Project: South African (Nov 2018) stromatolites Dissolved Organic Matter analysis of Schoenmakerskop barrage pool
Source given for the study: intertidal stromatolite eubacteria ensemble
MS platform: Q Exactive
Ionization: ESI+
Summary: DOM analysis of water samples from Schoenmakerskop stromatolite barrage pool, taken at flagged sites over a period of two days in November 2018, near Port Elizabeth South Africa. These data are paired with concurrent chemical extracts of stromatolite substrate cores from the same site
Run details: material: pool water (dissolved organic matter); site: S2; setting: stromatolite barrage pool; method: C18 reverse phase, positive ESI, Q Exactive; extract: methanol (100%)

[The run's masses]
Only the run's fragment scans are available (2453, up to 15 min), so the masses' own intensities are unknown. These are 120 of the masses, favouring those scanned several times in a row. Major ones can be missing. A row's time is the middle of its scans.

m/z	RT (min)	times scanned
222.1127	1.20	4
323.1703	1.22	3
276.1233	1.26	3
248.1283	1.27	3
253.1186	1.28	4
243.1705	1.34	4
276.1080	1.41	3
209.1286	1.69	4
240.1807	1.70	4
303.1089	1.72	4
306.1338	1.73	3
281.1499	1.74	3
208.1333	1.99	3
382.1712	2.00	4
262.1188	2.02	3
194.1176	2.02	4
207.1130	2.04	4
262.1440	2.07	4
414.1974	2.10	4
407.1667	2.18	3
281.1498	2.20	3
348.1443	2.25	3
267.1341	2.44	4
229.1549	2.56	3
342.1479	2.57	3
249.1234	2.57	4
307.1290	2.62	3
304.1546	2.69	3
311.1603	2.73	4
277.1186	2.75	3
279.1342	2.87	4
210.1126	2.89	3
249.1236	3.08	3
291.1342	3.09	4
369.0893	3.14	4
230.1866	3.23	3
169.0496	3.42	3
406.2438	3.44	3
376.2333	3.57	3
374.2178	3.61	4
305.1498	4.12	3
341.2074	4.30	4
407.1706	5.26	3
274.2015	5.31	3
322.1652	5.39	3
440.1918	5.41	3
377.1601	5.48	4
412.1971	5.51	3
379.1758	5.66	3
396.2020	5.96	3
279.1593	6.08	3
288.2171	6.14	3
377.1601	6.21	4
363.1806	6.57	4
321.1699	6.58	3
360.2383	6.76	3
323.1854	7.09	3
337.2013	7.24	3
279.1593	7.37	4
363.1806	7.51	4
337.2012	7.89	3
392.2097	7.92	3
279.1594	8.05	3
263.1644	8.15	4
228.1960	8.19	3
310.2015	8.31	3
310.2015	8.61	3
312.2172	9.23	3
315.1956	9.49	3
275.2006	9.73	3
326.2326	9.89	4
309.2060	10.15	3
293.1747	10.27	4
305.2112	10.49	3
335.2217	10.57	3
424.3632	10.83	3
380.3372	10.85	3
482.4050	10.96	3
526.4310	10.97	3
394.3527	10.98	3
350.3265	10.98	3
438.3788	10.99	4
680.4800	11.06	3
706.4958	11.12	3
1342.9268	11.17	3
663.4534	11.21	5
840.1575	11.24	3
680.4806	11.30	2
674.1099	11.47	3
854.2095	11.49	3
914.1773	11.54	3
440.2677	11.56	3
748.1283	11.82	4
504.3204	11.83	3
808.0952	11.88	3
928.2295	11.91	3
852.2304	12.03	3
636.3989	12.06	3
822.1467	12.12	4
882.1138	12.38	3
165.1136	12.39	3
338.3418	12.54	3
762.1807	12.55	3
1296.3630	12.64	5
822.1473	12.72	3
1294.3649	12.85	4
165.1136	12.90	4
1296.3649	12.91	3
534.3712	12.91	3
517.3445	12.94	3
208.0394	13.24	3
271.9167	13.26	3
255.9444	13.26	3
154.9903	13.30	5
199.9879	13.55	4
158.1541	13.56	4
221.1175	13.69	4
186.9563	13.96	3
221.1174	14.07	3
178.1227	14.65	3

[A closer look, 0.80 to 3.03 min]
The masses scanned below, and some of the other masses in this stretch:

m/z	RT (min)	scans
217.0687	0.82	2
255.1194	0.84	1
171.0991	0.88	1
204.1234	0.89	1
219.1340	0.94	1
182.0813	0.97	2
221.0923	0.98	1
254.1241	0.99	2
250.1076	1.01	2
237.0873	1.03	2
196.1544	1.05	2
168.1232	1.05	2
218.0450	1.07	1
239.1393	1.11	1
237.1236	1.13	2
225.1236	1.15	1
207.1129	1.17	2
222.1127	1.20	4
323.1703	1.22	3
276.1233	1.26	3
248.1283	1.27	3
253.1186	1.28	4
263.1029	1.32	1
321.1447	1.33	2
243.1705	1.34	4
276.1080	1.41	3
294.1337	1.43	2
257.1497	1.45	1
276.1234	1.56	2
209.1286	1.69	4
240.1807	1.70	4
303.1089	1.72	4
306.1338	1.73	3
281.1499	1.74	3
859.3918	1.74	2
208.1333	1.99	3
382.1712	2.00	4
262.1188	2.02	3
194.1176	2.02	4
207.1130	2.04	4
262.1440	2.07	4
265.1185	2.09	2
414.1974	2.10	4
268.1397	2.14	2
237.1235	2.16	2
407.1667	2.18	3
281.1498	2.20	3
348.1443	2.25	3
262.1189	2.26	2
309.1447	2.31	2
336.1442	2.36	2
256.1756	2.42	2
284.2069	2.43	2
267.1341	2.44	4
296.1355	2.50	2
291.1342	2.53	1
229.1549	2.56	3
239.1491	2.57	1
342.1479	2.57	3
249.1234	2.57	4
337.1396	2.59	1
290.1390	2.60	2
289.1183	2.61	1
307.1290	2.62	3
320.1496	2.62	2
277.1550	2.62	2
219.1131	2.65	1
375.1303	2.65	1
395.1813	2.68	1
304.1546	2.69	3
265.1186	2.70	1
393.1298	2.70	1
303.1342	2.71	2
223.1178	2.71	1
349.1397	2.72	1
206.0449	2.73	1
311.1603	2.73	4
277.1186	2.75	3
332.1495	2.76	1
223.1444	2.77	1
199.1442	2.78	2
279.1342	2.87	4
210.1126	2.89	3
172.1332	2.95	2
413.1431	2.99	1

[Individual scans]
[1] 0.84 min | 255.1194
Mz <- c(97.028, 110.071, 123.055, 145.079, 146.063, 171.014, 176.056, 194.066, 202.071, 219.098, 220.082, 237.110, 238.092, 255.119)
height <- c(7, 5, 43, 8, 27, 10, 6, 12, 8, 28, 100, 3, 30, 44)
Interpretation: Precursor loses NH3 to 238.092, H2O + NH3 to 220.082, 2 H2O to 219.098. Ranked ion formulas (unconfirmed): C9H23N2O2S2+, score 0.80. If right, neutral C9H22N2O2S2, [M+H]+. Under C9H23N2O2S2+: assigned product ions: 238.092 C9H20NO2S2+, 220.082 C9H18NOS2+, 219.098 C9H19N2S2+, 202.071 C9H16NS2+, 194.066 C7H16NOS2+, 176.056 C7H14NS2+, 146.063 C6H12NOS+, 145.079 C6H13N2S+, 97.028 C5H5O2+. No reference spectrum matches.

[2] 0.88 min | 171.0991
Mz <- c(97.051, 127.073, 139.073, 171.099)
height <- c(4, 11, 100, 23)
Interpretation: C5H11N6O+; most likely C5H10N6O as [M+H]+. No structure assigned. Likely class: Triazines.
Possible structures for C5H10N6O [M+H]+ (probability): 2-N-(methoxymethyl)-1,3,5-triazine-2,4,6-triamine, COCNc1nc(N)nc(N)n1, p=0.46; something else, p=0.54

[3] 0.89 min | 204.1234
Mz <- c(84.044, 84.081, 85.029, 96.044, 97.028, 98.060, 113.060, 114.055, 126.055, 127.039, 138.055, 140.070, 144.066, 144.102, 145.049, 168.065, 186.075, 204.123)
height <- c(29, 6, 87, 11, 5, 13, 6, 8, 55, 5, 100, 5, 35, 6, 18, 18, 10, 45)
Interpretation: The ion is C9H18NO4+.
Annotated peaks: 204.123: C9H18NO4+ precursor; 145.049: C6H9O4+ (C3H9N lost); 144.102: C7H14NO2+ (C2H4O2 lost); 144.066: C6H10NO3+ (C3H8O lost); 140.070: C7H10NO2+; 138.055: C7H8NO2+; 127.039: C6H7O3+; 126.055: C6H8NO2+; 114.055: C5H8NO2+ (C4H10O2 lost); 113.060: C6H9O2+ (C3H9NO2 lost); 98.060: C5H8NO+; 97.028: C5H5O2+; 96.044: C5H6NO+; 85.029: C4H5O2+; 84.081: C5H10N+; 84.044: C4H6NO+
Possible structures for C9H19NO5 [M+H-H2O]+ (probability): 3,4,5,6-tetrahydroxy-2-(propan-2-ylamino)hexanal, CC(C)NC(C=O)C(O)C(O)C(O)CO, p=0.06; 6-(hydroxymethyl)-3-(propan-2-ylamino)oxane-2,4,5-triol, CC(C)NC1C(O)OC(CO)C(O)C1O, p=0.06; something else, p=0.88

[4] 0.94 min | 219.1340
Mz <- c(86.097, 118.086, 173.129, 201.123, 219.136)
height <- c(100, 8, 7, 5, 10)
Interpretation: C9H19N2O4+; most likely C9H18N2O4 as [M+H]+. No structure assigned. Likely class: Carboxylic acids and derivatives.
Annotated peaks: 219.136: C9H19N2O4+ precursor; 201.123: C9H17N2O3+ (H2O lost); 173.129: C8H17N2O2+ (CH2O2 lost); 118.086: C5H12NO2+; 86.097: C5H12N+
Possible structures for C9H18N2O4 [M+H]+ (probability): Leu-Ser, CC(C)CC(N)C(=O)NC(CO)C(=O)O, p=0.20; something else, p=0.80

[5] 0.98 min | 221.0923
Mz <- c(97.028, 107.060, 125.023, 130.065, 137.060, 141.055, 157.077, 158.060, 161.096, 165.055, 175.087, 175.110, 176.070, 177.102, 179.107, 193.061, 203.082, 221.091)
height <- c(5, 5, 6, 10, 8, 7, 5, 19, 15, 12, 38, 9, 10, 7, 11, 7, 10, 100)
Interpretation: C11H13N2O3+; most likely C11H12N2O3 as [M+H]+. No structure assigned.
Annotated peaks: 221.091: C11H13N2O3+ precursor; 193.061: C9H9N2O3+ (C2H4 lost); 177.102: C10H13N2O+ (CO2 lost); 176.070: C10H10NO2+ (CH3NO lost); 175.087: C10H11N2O+ (CH2O2 lost); 165.055: C9H9O3+ (C2H4N2 lost); 158.060: C10H8NO+ (CH5NO2 lost); 157.077: C10H9N2+ (CH2O2 + H2O lost); 141.055: C7H9O3+ (C4H4N2 lost); 137.060: C8H9O2+ (C3H4N2O lost); 130.065: C9H8N+ (C2H5NO3 lost); 125.023: C6H5O3+ (C5H8N2 lost); 107.060: C6H7N2+; 97.028: C5H5O2+
Possible structures for C11H12N2O3 [M+H]+ (probability): Oxindolylalanine, NC(CC1C(=O)Nc2ccccc21)C(=O)O, p=0.33; something else, p=0.67

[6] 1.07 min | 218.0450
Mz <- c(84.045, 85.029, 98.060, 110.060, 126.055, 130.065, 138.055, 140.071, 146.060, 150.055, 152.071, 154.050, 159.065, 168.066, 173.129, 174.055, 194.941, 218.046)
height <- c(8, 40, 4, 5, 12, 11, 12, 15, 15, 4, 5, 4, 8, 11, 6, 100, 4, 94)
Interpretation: C11H8NO4+; most likely C11H7NO4 as [M+H]+. No structure assigned.
Annotated peaks: 218.046: C11H8NO4+ precursor; 174.055: C10H8NO2+ (CO2 lost); 146.060: C9H8NO+ (C2O3 lost); 130.065: C9H8N+ (C2O4 lost)

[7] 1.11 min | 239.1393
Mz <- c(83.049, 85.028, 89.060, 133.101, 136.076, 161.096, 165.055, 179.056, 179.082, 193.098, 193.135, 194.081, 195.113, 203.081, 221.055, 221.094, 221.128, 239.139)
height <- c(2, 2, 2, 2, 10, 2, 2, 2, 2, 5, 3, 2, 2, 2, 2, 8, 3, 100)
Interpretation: C12H19N2O3+; most likely C12H18N2O3 as [M+H]+. No structure assigned.
Annotated peaks: 239.139: C12H19N2O3+ precursor; 221.128: C12H17N2O2+ (H2O lost); 195.113: C10H15N2O2+ (C2H4O lost); 194.081: C10H12NO3+ (C2H7N lost); 193.098: C10H13N2O2+ (C2H6O lost); 179.082: C9H11N2O2+ (C3H8O lost); 165.055: C9H9O3+ (C3H10N2 lost); 161.096: C11H13O+ (CH6N2O2 lost); 136.076: C8H10NO+; 133.101: C10H13+; 85.028: C4H5O2+; 83.049: C5H7O+

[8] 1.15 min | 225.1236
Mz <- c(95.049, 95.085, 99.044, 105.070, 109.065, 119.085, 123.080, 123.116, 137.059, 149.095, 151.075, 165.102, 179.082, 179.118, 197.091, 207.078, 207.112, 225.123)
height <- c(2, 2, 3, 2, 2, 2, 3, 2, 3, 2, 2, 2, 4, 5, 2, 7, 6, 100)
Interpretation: C11H17N2O3+; most likely C11H16N2O3 as [M+H]+. No structure assigned.
Annotated peaks: 225.123: C11H17N2O3+ precursor; 207.112: C11H15N2O2+ (H2O lost); 197.091: C9H13N2O3+ (C2H4 lost); 179.118: C10H15N2O+ (CH2O2 lost); 179.082: C9H11N2O2+ (C2H6O lost); 165.102: C9H13N2O+ (C2H4O2 lost); 151.075: C9H11O2+ (C2H6N2O lost); 149.095: C10H13O+ (CH4N2O2 lost); 137.059: C8H9O2+ (C3H8N2O lost); 123.116: C9H15+; 123.080: C8H11O+; 119.085: C9H11+; 109.065: C7H9O+; 105.070: C8H9+; 99.044: C5H7O2+; 95.085: C7H11+; 95.049: C6H7O+
Possible structures for C11H16N2O3 [M+H]+ (probability): Butalbital, C=CCC1(CC(C)C)C(=O)NC(=O)NC1=O, p=0.15; Talbutal, C=CCC1(C(C)CC)C(=O)NC(=O)NC1=O, p=0.06; something else, p=0.79

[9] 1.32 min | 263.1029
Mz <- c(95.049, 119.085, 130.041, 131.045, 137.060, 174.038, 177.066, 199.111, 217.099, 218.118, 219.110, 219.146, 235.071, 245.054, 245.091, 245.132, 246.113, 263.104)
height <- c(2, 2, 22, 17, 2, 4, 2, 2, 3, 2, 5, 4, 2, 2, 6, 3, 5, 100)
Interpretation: The ion is C13H15N2O4+. This ion alone may not settle the call.
Annotated peaks: 263.104: C13H15N2O4+ precursor; 235.071: C11H11N2O4+ (C2H4 lost); 177.066: C9H9N2O2+ (C4H6O2 lost); 137.060: C8H9O2+; 131.045: C4H7N2O3+; 130.041: C9H6O+•; 119.085: C9H11+; 95.049: C6H7O+

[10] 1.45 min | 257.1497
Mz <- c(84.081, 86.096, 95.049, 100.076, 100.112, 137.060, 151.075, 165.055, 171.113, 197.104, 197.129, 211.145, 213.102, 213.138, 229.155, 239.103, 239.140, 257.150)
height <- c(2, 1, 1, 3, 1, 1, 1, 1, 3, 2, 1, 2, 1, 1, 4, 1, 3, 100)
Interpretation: The ion is C12H21N2O4+.
Annotated peaks: 257.150: C12H21N2O4+ precursor; 239.140: C12H19N2O3+ (H2O lost); 229.155: C11H21N2O3+ (CO lost); 211.145: C11H19N2O2+ (CH2O2 lost); 197.129: C10H17N2O2+ (C2H4O2 lost); 197.104: C10H15NO3+•; 171.113: C8H15N2O2+ (C4H6O2 lost); 165.055: C9H9O3+; 151.075: C9H11O2+; 137.060: C8H9O2+; 100.112: C6H14N+; 100.076: C5H10NO+; 95.049: C6H7O+; 86.096: C5H12N+; 84.081: C5H10N+

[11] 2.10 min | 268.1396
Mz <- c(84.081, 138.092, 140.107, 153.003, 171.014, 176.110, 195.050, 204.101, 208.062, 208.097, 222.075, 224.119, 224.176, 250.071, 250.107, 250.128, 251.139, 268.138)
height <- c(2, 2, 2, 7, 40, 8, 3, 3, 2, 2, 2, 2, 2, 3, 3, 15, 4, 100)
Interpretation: Precursor loses H2O to 250.128. Formula: undetermined. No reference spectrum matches.

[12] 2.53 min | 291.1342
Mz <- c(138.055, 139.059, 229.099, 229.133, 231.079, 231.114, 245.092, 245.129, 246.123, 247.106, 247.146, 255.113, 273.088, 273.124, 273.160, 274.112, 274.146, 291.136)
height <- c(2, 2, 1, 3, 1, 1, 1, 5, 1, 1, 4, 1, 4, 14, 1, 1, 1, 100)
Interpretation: Precursor loses H2O to 273.124, 2 H2O to 255.113, CH2O2 to 245.129, C2H4O2 to 231.114. Low-mass fragments fit 138.055 C7H8NO2+. Formula: undetermined. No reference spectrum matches.

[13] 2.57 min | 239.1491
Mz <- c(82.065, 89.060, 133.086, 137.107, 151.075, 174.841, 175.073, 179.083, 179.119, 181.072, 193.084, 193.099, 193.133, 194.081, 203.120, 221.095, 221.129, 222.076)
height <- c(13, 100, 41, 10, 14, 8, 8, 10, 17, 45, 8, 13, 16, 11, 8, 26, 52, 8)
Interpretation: Tentatively pentaethylene glycol, OCCOCCOCCOCCOCCO or a related isomer (C10H22O6, [M+H]+).

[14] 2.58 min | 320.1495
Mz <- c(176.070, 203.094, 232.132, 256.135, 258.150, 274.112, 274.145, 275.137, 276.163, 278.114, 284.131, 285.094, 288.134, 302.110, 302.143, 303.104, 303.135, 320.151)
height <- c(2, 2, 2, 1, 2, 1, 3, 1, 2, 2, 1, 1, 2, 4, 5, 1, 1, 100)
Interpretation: C17H22NO5+; most likely C17H21NO5 as [M+H]+. No structure assigned.

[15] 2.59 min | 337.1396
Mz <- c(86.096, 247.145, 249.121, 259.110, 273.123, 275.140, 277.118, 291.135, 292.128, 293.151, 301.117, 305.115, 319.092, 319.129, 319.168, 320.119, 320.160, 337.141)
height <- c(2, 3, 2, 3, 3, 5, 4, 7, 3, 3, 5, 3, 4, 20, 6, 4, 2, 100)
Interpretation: C16H21N2O6+; most likely C16H20N2O6 as [M+H]+. No structure assigned.

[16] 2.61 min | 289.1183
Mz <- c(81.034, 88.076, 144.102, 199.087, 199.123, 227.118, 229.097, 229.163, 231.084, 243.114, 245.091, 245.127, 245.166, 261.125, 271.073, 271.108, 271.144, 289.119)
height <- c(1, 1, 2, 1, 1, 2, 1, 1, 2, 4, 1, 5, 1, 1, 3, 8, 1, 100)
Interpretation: C15H17N2O4+; most likely C15H16N2O4 as [M+H]+. No structure assigned.

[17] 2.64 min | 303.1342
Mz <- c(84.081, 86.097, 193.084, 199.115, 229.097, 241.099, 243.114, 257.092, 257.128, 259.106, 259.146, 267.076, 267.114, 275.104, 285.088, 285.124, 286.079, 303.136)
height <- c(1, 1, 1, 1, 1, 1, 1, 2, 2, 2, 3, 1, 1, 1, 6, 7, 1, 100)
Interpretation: Precursor loses H2O to 285.124, C2H4 to 275.104, CH2O2 to 257.128, C2H6O to 257.092. Low-mass fragments fit 86.097 C5H12N+, 84.081 C5H10N+. Commonly read as 86.097 (leucine or isoleucine immonium), though other structures fit. Formula: undetermined. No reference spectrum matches.

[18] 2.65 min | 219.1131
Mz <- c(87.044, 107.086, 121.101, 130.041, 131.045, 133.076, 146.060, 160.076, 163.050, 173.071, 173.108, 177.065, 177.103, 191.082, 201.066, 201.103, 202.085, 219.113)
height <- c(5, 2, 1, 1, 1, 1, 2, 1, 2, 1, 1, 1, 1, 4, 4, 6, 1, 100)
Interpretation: C12H15N2O2+; most likely C12H14N2O2 as [M+H]+. No structure assigned.
Annotated peaks: 219.113: C12H15N2O2+ precursor; 201.103: C12H13N2O+ (H2O lost); 191.082: C10H11N2O2+ (C2H4 lost); 177.103: C10H13N2O+ (C2H2O lost); 177.065: C9H9N2O2+ (C3H6 lost); 173.108: C11H13N2+ (CH2O2 lost); 173.071: C10H9N2O+ (C2H6O lost); 163.050: C8H7N2O2+ (C4H8 lost); 160.076: C10H10NO+ (C2H5NO lost); 146.060: C9H8NO+ (C3H7NO lost); 133.076: C8H9N2+ (C4H6O2 lost); 130.041: C9H6O+•; 107.086: C8H11+; 87.044: C4H7O2+

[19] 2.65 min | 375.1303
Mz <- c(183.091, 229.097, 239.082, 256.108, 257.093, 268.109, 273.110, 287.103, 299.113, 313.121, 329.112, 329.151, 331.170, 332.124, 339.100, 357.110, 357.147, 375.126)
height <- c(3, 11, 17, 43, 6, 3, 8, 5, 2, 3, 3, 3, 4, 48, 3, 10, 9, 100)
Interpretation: Precursor loses HNCO to 332.124. Ranked ion formulas (unconfirmed): C17H19N4O6+, score 0.44. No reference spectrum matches.

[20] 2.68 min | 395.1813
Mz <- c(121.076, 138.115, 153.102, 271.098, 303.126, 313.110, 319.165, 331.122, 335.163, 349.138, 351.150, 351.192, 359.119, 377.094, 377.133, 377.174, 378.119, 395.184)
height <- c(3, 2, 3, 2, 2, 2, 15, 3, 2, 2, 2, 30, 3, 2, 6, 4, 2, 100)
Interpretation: Precursor loses CO2 to 351.192. Ranked ion formulas (unconfirmed): C19H27N2O7+, score 0.77. If right, neutral C19H26N2O7, [M+H]+. Under C19H27N2O7+: fragments: 351.192 C18H27N2O5+, 319.165 C17H23N2O4+, 153.102 C8H13N2O+, 121.076 C7H9N2+. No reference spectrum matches.

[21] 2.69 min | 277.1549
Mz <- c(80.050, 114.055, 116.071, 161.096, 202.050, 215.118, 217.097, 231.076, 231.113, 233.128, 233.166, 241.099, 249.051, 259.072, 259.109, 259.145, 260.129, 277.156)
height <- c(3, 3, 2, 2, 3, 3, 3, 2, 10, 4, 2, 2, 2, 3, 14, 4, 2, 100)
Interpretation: Best ion formula, uncertain: C15H21N2O3+. This ion alone may not settle the call.
Annotated peaks: 277.156: C15H21N2O3+ precursor; 260.129: C15H18NO3+ (NH3 lost); 259.145: C15H19N2O2+ (H2O lost); 233.128: C13H17N2O2+ (C2H4O lost); 231.113: C13H15N2O2+ (C2H6O lost); 217.097: C12H13N2O2+ (C3H8O lost); 215.118: C13H15N2O+ (C2H6O2 lost); 161.096: C11H13O+; 116.071: C5H10NO2+; 114.055: C5H8NO2+; 80.050: C5H6N+

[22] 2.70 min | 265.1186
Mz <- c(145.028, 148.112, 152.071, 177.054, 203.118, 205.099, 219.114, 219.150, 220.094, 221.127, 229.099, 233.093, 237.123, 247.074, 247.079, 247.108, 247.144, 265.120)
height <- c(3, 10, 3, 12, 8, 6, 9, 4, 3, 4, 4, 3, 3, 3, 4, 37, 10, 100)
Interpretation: C13H17N2O4+; most likely C13H16N2O4 as [M+H]+. No structure assigned.
Annotated peaks: 265.120: C13H17N2O4+ precursor; 247.108: C13H15N2O3+ (H2O lost); 237.123: C12H17N2O3+ (CO lost); 233.093: C12H13N2O3+ (CH4O lost); 203.118: C12H15N2O+ (CH2O3 lost); 177.054: C10H9O3+ (C3H8N2O lost); 152.071: C8H10NO2+; 148.112: C10H14N+; 145.028: C9H5O2+

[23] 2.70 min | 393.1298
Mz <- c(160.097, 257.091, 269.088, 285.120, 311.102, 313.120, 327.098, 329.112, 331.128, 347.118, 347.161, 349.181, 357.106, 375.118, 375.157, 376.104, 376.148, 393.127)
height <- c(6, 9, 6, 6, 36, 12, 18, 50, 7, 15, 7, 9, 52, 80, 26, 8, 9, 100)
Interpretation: Precursor loses H2O to 375.118. Low-mass fragments fit 160.097 C7H14NO3+. Formula: undetermined. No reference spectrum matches.

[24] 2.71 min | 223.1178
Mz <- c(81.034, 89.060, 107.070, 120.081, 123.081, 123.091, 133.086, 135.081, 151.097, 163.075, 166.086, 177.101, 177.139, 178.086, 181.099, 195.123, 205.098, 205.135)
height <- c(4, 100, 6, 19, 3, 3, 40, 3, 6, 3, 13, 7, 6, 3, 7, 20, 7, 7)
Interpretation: Precursor loses CO to 195.123. Ranked ion formulas (unconfirmed): C9H19O6+, score 0.67. If right, neutral C9H18O6, [M+H]+. Under C9H19O6+: assigned ions: 195.123 C8H19O5+, 151.097 C6H15O4+, 133.086 C6H13O3+, 107.070 C4H11O3+, 89.060 C4H9O2+. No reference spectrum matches.

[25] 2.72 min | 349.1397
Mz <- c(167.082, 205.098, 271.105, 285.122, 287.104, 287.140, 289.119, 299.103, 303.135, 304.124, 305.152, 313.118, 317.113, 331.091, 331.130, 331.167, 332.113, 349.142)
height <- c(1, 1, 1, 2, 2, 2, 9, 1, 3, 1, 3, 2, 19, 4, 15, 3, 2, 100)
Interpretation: Precursor loses CH4O to 317.113, 2 H2O to 313.118, CH2O2 to 303.135, C2H4O2 to 289.119. Low-mass fragments fit 167.082 C8H11N2O2+. Ranked ion formulas (unconfirmed): C15H23ClN4NaO2+, score 0.11. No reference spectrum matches.

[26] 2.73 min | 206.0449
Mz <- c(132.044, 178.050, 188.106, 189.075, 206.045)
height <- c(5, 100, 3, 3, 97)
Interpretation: [M+H]+ of C10H7NO4; best candidate, uncertain: xanthurenic acid, O=C(O)c1cc(O)c2cccc(O)c2n1. Likely class: Quinolines and derivatives.
Annotated peaks: 206.045: C10H8NO4+ precursor; 178.050: C9H8NO3+ (CO lost); 132.044: C8H6NO+ (C2H2O3 lost)
Possible structures for C10H7NO4 [M+H]+ (probability): xanthurenic acid, O=C(O)c1cc(O)c2cccc(O)c2n1, p=0.58; 6-hydroxykynurenic acid, O=C(O)c1cc(=O)c2cc(O)ccc2[nH]1, p=0.05; something else, p=0.37

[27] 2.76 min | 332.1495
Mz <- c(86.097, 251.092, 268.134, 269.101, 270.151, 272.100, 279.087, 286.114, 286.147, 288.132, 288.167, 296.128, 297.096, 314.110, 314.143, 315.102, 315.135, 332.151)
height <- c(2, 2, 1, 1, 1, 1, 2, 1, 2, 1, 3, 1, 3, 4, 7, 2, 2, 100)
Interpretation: Precursor loses 2 H2O to 296.128, CH2O2 + H2O to 268.134. Low-mass fragments fit 86.097 C5H12N+. Commonly read as 86.097 (leucine or isoleucine immonium), though other structures fit. Formula: undetermined. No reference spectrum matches.

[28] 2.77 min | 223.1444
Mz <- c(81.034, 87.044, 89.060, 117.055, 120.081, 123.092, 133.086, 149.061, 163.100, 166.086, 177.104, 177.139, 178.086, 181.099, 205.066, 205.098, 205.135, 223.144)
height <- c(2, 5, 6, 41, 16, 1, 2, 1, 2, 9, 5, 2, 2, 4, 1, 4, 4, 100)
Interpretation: The ion is C12H19N2O2+. A better scan would help confirm this.

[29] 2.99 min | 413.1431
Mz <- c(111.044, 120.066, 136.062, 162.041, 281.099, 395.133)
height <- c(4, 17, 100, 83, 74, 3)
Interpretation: Likely N6-Threonylcarbamoyladenosine, CC(O)C(NC(=O)Nc1ncnc2c1ncn2C1OC(CO)C(O)C1O)C(=O)O (C15H20N6O8, [M+H]+). Likely class: Purine nucleosides.
Annotated peaks: 281.099: C10H13N6O4+ (*n1cnc2c(NC(=O)NC(C(=O)O)C(C)O)ncnc21); 162.041: C6H4N5O+; 136.062: C5H6N5+ protonated adenine; 120.066: C4H10NO3+ (*NC(C(=O)O)C(C)O); 111.044: C6H7O2+
Possible structures for C15H20N6O8 [M+H]+ (probability): N6-Threonylcarbamoyladenosine, CC(O)C(NC(=O)Nc1ncnc2c1ncn2C1OC(CO)C(O)C1O)C(=O)O, p=0.75; something else, p=0.25

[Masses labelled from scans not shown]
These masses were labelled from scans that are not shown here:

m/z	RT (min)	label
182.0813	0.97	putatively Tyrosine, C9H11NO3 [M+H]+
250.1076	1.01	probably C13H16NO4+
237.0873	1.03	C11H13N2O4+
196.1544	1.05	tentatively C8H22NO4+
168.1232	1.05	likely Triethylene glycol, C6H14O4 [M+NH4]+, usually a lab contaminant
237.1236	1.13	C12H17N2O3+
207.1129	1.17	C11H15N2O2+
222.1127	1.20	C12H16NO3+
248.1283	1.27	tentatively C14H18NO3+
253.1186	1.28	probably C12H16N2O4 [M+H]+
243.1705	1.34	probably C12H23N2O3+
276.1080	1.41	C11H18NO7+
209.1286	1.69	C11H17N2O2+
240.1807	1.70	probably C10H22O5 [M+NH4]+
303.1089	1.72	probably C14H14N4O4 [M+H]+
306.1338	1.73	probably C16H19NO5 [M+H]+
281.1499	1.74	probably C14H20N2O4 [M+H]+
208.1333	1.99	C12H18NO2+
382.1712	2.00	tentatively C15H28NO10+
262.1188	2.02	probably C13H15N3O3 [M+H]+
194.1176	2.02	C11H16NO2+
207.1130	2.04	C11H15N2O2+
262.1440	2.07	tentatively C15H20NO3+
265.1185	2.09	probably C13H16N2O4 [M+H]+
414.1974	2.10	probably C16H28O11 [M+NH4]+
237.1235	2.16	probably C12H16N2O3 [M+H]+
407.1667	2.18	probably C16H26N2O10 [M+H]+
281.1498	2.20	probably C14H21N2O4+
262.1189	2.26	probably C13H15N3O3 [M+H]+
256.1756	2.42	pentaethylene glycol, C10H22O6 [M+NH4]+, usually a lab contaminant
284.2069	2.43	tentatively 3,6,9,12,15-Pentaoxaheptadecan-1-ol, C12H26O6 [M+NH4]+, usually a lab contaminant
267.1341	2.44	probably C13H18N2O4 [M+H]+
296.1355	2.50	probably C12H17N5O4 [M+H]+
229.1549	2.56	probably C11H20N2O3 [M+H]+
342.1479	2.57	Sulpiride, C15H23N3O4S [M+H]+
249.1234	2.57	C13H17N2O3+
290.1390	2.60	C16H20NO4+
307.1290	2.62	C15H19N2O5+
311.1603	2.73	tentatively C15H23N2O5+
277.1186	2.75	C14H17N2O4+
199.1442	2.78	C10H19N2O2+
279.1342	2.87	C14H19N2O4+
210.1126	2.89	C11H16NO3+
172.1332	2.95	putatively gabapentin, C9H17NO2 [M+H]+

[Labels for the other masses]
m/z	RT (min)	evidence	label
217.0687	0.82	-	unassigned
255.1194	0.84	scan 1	unassigned
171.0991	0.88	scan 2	probably C5H10N6O [M+H]+
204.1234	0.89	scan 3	C9H18NO4+
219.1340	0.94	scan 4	probably C9H18N2O4 [M+H]+
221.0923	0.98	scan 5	probably C11H12N2O3 [M+H]+
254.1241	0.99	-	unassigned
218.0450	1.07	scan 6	probably C11H7NO4 [M+H]+
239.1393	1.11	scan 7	probably C12H18N2O3 [M+H]+
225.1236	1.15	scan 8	probably C11H16N2O3 [M+H]+
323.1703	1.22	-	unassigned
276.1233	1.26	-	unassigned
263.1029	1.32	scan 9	probably C13H15N2O4+
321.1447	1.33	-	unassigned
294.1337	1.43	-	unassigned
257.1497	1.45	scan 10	C12H21N2O4+
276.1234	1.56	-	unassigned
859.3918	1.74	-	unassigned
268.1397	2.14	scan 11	unassigned
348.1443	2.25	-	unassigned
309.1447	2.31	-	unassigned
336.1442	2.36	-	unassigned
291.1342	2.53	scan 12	unassigned
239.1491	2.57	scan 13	tentatively pentaethylene glycol or an isomer, C10H22O6 [M+H]+, usually a lab contaminant
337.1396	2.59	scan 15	probably C16H20N2O6 [M+H]+
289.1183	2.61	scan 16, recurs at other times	probably C15H16N2O4 [M+H]+ (perhaps background, or a peak's tail)
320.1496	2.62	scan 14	probably C17H21NO5 [M+H]+
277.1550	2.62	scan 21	tentatively C15H21N2O3+
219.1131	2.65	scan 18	probably C12H14N2O2 [M+H]+
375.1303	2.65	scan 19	unassigned
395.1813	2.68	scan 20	unassigned
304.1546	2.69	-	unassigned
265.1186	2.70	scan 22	probably C13H16N2O4 [M+H]+
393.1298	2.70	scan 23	unassigned
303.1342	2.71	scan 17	unassigned
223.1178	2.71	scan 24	unassigned
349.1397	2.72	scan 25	unassigned
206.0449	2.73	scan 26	tentatively xanthurenic acid, C10H7NO4 [M+H]+
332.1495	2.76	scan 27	unassigned
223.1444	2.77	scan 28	probably C12H19N2O2+
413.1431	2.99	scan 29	likely N6-Threonylcarbamoyladenosine, C15H20N6O8 [M+H]+